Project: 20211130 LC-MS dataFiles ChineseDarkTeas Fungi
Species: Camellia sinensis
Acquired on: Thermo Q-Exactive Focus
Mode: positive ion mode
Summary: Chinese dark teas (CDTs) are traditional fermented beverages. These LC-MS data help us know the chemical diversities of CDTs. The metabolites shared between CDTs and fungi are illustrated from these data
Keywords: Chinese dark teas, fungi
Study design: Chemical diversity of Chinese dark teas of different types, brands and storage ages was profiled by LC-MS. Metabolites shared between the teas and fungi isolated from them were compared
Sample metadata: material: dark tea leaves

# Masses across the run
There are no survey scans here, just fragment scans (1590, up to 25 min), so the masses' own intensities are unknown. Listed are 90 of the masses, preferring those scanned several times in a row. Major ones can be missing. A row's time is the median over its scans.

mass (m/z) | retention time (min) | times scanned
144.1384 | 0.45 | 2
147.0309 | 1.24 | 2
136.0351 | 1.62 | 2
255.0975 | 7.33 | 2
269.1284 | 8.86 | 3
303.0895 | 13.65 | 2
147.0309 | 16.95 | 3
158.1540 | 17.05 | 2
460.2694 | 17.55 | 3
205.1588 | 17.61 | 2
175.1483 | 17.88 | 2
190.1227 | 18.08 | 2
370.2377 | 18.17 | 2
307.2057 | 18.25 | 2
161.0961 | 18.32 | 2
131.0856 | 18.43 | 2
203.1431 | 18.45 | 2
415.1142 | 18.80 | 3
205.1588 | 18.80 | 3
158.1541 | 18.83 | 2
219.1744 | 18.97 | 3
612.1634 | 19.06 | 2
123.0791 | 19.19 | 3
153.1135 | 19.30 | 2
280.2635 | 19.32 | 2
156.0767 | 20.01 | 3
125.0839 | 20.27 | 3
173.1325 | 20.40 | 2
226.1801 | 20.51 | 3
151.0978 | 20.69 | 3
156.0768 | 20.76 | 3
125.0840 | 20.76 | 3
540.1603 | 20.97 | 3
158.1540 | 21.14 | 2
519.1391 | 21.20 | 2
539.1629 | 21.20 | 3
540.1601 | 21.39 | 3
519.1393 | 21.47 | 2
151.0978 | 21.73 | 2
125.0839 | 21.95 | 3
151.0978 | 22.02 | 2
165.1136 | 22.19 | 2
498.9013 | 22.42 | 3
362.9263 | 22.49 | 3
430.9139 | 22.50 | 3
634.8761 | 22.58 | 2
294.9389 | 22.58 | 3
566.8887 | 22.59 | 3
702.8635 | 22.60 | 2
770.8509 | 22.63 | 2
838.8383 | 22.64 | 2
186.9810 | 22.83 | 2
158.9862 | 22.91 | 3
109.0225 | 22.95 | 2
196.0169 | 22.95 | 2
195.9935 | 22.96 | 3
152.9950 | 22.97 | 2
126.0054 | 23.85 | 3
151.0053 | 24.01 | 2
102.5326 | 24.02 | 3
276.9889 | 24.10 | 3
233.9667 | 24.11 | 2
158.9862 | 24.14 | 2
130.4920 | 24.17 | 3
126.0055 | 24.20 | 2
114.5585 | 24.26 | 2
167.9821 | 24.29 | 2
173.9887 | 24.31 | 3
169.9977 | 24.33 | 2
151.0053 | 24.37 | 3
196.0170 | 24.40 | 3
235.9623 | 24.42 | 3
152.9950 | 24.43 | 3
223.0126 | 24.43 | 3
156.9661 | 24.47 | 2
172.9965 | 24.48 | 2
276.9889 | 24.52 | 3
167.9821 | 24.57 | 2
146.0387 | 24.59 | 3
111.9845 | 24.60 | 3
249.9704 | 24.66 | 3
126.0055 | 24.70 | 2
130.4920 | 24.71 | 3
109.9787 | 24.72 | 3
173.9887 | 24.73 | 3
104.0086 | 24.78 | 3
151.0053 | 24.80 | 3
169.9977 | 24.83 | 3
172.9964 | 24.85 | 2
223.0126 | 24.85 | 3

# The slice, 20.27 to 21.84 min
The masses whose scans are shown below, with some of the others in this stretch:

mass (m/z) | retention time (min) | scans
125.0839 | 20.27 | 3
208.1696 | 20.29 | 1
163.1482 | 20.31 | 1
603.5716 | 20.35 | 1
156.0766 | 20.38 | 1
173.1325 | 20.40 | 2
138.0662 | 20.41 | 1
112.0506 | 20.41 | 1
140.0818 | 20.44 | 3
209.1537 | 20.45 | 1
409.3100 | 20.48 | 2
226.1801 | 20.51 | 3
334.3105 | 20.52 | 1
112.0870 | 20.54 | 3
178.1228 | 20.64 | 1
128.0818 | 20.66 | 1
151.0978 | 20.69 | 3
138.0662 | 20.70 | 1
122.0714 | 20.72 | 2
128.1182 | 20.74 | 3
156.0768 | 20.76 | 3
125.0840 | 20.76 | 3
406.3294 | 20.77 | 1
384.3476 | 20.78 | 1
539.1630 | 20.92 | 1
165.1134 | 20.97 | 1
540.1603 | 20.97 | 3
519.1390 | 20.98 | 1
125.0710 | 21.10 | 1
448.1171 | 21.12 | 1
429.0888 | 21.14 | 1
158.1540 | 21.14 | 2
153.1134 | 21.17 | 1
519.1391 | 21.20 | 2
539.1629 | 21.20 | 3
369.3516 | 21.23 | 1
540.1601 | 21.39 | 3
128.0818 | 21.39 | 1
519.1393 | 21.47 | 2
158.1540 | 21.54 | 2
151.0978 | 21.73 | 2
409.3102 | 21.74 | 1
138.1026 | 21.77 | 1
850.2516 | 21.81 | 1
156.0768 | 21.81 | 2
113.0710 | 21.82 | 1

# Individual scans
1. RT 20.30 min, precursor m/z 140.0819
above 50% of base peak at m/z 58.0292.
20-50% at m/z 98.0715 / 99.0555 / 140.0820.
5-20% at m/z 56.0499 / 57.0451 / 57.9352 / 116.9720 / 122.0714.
Composition C6H10N3O+; not identified further.
Peaks:
  56.0499 C3H6N+ loss of C3H4N2O
  57.0451 C2H5N2+ loss of C4H5NO
  58.0292 C2H4NO+ loss of C4H6N2
  98.0715 C4H8N3+ loss of C2H2O
  99.0555 C4H7N2O+ loss of C2H3N
  122.0714 C6H8N3+ loss of H2O
  140.0820 C6H10N3O+ (precursor)

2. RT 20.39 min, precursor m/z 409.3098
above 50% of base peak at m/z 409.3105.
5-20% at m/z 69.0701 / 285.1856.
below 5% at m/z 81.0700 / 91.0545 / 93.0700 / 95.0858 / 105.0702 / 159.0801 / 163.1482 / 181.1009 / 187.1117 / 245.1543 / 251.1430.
Tentative composition C28H41O2+.
Peaks:
  69.0701 C5H9+
  81.0700 C6H9+
  91.0545 C7H7+
  93.0700 C7H9+
  95.0858 C7H11+
  105.0702 C8H9+
  159.0801 C11H11O+
  163.1482 C12H19+
  181.1009 C14H13+
  187.1117 C13H15O+
  245.1543 C16H21O2+
  251.1430 C18H19O+
  285.1856 C19H25O2+
  409.3105 C28H41O2+ (precursor)

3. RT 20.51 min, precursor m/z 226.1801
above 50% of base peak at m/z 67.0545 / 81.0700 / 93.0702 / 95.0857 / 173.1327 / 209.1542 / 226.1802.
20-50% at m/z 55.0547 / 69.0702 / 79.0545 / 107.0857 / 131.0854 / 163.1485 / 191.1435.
Composition C13H24NO2+; not identified further.
Peaks:
  55.0547 C4H7+
  67.0545 C5H7+
  69.0702 C5H9+
  79.0545 C6H7+
  81.0700 C6H9+
  93.0702 C7H9+
  95.0857 C7H11+
  107.0857 C8H11+
  131.0854 C10H11+
  163.1485 C12H19+ loss of CH5NO2
  173.1327 C13H17+ loss of 2 H2O + NH3
  191.1435 C13H19O+ loss of H2O + NH3
  209.1542 C13H21O2+ loss of NH3
  226.1802 C13H24NO2+ (precursor)

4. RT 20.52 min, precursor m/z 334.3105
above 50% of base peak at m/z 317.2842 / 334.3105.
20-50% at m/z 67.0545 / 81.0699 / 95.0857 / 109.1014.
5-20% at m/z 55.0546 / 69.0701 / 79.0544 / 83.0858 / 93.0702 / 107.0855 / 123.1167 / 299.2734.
Composition C22H40NO+; not identified further.
Peaks:
  55.0546 C4H7+
  67.0545 C5H7+
  69.0701 C5H9+
  79.0544 C6H7+
  81.0699 C6H9+
  83.0858 C6H11+
  93.0702 C7H9+
  95.0857 C7H11+
  107.0855 C8H11+
  109.1014 C8H13+
  123.1167 C9H15+
  299.2734 C22H35+ loss of H2O + NH3
  317.2842 C22H37O+ loss of NH3
  334.3105 C22H40NO+ (precursor)

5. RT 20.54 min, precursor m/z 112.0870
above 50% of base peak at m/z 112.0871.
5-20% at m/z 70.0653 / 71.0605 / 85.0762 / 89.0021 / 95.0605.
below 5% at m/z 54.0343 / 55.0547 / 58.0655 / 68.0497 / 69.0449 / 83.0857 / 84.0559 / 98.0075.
Composition C5H10N3+; not identified further.
Peaks:
  54.0343 C3H4N+ loss of C2H6N2
  55.0547 C4H7+ loss of CH3N3
  58.0655 C3H8N+ loss of C2H2N2
  68.0497 C4H6N+ loss of CH4N2
  69.0449 C3H5N2+ loss of C2H5N
  70.0653 C4H8N+ loss of CH2N2
  71.0605 C3H7N2+ loss of C2H3N
  84.0559 C3H6N3+ loss of C2H4
  85.0762 C4H9N2+ loss of HCN
  95.0605 C5H7N2+ loss of NH3
  112.0871 C5H10N3+ (precursor)

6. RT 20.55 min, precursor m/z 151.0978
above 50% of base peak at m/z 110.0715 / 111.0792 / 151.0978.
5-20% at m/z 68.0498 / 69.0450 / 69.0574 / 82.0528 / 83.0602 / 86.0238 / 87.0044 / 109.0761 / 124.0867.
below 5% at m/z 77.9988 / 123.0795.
Composition C7H11N4+; not identified further.
Peaks:
  68.0498 C4H6N+ loss of C3H5N3
  69.0450 C3H5N2+ loss of C4H6N2
  83.0602 C4H7N2+ loss of C3H4N2
  109.0761 C6H9N2+ loss of CH2N2
  110.0715 C5H8N3+ loss of C2H3N
  124.0867 C6H10N3+ loss of HCN
  151.0978 C7H11N4+ (precursor)

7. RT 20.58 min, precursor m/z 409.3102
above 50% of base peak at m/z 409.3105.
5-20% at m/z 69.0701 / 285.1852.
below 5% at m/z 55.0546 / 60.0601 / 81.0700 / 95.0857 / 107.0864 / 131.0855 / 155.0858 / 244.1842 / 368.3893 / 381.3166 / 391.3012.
Composition C28H41O2+; not identified further.
Peaks:
  55.0546 C4H7+
  69.0701 C5H9+
  81.0700 C6H9+
  95.0857 C7H11+
  107.0864 C8H11+
  131.0855 C10H11+
  155.0858 C12H11+
  285.1852 C19H25O2+
  381.3166 C27H41O+ loss of CO
  391.3012 C28H39O+ loss of H2O
  409.3105 C28H41O2+ (precursor)

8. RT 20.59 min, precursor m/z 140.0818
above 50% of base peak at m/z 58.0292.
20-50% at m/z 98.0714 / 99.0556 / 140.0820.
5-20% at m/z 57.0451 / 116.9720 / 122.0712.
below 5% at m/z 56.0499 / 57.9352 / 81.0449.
Composition C6H10N3O+; not identified further.
Peaks:
  56.0499 C3H6N+ loss of C3H4N2O
  57.0451 C2H5N2+ loss of C4H5NO
  58.0292 C2H4NO+ loss of C4H6N2
  98.0714 C4H8N3+ loss of C2H2O
  99.0556 C4H7N2O+ loss of C2H3N
  122.0712 C6H8N3+ loss of H2O
  140.0820 C6H10N3O+ (precursor)

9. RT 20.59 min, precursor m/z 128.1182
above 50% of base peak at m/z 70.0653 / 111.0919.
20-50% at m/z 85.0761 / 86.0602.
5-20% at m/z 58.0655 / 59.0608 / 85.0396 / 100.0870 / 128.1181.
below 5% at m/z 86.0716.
Ion C6H14N3+, likely [M+H]+ of C6H13N3; structure open.
Peaks:
  58.0655 C3H8N+ loss of C3H6N2
  59.0608 C2H7N2+ loss of C4H7N
  70.0653 C4H8N+ loss of C2H6N2
  85.0761 C4H9N2+ loss of C2H5N
  100.0870 C4H10N3+ loss of C2H4
  111.0919 C6H11N2+ loss of NH3
  128.1181 C6H14N3+ (precursor)
Possible structures for C6H13N3 [M+H]+ (probability):
  2-(2-methyl-4,5-dihydroimidazol-1-yl)ethanamine, CC1=NCCN1CCN, p=0.23
  (2-methyl-1,4,5,6-tetrahydropyrimidin-6-yl)methanamine, CC1=NCCC(CN)N1, p=0.06
  2,6-dimethyl-1,4,5,6-tetrahydropyrimidin-4-amine, CC1=NC(N)CC(C)N1, p=0.04
  not listed, p=0.67

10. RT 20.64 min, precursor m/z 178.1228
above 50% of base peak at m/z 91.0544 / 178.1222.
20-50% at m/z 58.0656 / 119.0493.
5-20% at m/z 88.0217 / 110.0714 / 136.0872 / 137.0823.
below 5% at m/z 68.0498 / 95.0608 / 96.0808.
Composition C11H16NO+; not identified further.
Peaks:
  58.0656 C3H8N+
  91.0544 C7H7+ loss of C4H9NO
  96.0808 C6H10N+ loss of C5H6O
  119.0493 C8H7O+ loss of C3H9N
  178.1222 C11H16NO+ (precursor)
Possible structures for C11H16NO [M]+ (probability):
  trimethyl(phenacyl)azanium, C[N+](C)(C)CC(=O)c1ccccc1, p=0.45
  (4-formylphenyl)methyl-trimethylazanium, C[N+](C)(C)Cc1ccc(C=O)cc1, p=0.07
  trimethyl-(2-oxo-1-phenylethyl)azanium, C[N+](C)(C)C(C=O)c1ccccc1, p=0.04
  not listed, p=0.44

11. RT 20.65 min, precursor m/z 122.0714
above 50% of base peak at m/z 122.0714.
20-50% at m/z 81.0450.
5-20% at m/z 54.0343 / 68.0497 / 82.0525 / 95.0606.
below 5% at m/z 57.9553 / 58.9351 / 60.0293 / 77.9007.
Composition C6H8N3+; not identified further.
Peaks:
  54.0343 C3H4N+ loss of C3H4N2
  68.0497 C4H6N+ loss of C2H2N2
  81.0450 C4H5N2+ loss of C2H3N
  95.0606 C5H7N2+ loss of HCN
  122.0714 C6H8N3+ (precursor)

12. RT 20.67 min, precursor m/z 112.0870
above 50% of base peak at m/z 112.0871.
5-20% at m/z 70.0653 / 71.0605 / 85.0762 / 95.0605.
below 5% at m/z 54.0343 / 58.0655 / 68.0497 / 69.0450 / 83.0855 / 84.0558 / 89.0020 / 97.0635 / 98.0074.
Composition C5H10N3+; not identified further.
Peaks:
  54.0343 C3H4N+ loss of C2H6N2
  58.0655 C3H8N+ loss of C2H2N2
  68.0497 C4H6N+ loss of CH4N2
  69.0450 C3H5N2+ loss of C2H5N
  70.0653 C4H8N+ loss of CH2N2
  71.0605 C3H7N2+ loss of C2H3N
  84.0558 C3H6N3+ loss of C2H4
  85.0762 C4H9N2+ loss of HCN
  95.0605 C5H7N2+ loss of NH3
  112.0871 C5H10N3+ (precursor)

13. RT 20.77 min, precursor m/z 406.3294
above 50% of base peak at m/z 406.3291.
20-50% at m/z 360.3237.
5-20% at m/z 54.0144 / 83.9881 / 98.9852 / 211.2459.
Ion C23H45NNaO3+, likely [M+Na]+ of C23H45NO3; structure open. This ion alone may not settle the call.
Peaks:
  360.3237 C22H43NNaO+ loss of CH2O2
  406.3291 C23H45NNaO3+ (precursor)

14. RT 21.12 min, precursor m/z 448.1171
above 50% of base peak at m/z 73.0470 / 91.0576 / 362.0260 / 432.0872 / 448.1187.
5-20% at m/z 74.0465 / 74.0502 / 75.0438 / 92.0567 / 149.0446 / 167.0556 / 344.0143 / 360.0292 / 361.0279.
Likely metal adduct ion.

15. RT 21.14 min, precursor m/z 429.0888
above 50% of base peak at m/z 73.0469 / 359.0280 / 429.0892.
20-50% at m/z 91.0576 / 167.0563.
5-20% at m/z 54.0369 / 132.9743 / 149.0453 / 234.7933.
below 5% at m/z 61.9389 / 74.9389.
Likely siloxane background ion.

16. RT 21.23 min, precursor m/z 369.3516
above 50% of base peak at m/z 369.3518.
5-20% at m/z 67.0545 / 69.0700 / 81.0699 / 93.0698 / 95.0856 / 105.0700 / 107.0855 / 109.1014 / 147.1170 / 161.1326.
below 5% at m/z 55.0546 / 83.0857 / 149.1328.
Composition C27H45+; not identified further. Class: Steroids and steroid derivatives.
Peaks:
  55.0546 C4H7+
  67.0545 C5H7+
  69.0700 C5H9+
  81.0699 C6H9+
  83.0857 C6H11+
  93.0698 C7H9+
  95.0856 C7H11+
  105.0700 C8H9+
  107.0855 C8H11+
  109.1014 C8H13+
  147.1170 C11H15+
  149.1328 C11H17+
  161.1326 C12H17+
  369.3518 C27H45+ (precursor)

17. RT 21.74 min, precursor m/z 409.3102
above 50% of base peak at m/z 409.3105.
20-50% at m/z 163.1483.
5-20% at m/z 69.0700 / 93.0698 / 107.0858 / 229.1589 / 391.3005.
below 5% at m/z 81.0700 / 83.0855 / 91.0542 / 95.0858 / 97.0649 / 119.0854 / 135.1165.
Tentative composition C28H41O2+.
Peaks:
  69.0700 C5H9+
  81.0700 C6H9+
  83.0855 C6H11+
  91.0542 C7H7+
  93.0698 C7H9+
  95.0858 C7H11+
  97.0649 C6H9O+
  107.0858 C8H11+
  119.0854 C9H11+
  135.1165 C10H15+
  163.1483 C12H19+
  229.1589 C16H21O+
  391.3005 C28H39O+ loss of H2O
  409.3105 C28H41O2+ (precursor)

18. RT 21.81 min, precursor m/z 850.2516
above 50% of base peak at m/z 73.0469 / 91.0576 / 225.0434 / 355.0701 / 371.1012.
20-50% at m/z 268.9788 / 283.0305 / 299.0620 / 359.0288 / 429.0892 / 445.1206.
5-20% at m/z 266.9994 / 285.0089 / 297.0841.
Likely siloxane background ion.

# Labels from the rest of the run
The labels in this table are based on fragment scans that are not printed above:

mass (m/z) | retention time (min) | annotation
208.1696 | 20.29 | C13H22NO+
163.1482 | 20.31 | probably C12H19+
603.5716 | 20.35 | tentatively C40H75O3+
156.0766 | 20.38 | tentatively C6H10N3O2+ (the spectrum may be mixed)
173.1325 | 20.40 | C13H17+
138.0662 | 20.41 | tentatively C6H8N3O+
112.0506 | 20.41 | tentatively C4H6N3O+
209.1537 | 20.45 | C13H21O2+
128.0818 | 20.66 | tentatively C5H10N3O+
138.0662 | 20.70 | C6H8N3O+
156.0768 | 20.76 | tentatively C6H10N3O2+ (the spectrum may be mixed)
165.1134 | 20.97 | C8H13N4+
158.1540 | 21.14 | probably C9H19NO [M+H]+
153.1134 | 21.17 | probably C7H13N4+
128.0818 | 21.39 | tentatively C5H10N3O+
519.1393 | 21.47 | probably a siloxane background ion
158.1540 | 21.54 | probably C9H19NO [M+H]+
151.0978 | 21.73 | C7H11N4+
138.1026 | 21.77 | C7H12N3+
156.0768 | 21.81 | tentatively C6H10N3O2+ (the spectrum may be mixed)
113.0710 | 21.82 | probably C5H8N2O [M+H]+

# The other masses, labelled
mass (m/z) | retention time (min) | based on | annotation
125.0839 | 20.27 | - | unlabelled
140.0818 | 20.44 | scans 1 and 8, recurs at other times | C6H10N3O+ (perhaps background, or a peak's tail)
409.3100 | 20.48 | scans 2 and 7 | tentatively C28H41O2+
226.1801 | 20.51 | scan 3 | C13H24NO2+
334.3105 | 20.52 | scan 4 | C22H40NO+
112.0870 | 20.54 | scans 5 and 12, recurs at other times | C5H10N3+ (perhaps background, or a peak's tail)
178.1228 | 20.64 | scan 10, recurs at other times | C11H16NO+ (perhaps background, or a peak's tail)
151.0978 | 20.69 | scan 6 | C7H11N4+
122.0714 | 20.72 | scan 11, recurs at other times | C6H8N3+ (perhaps background, or a peak's tail)
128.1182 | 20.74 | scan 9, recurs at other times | probably C6H13N3 [M+H]+ (perhaps background, or a peak's tail)
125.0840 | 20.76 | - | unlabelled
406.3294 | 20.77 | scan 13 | probably C23H45NO3 [M+Na]+
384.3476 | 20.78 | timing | probably [M+H]+ of the molecule that gives 406.3294 (C23H45NO3)
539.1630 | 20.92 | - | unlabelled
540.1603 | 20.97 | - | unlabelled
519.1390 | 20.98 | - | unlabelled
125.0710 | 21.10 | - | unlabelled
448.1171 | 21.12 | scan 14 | probably a metal adduct ion
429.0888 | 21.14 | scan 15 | probably a siloxane background ion
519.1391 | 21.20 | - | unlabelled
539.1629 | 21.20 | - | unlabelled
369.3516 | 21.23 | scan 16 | C27H45+
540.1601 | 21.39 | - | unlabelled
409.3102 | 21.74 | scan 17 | tentatively C28H41O2+
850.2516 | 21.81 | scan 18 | probably a siloxane background ion

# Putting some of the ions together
- At 20.77 min, 2 masses probably come from one molecule, C23H45NO3: 406.3294 [M+Na]+ and 384.3476 [M+H]+.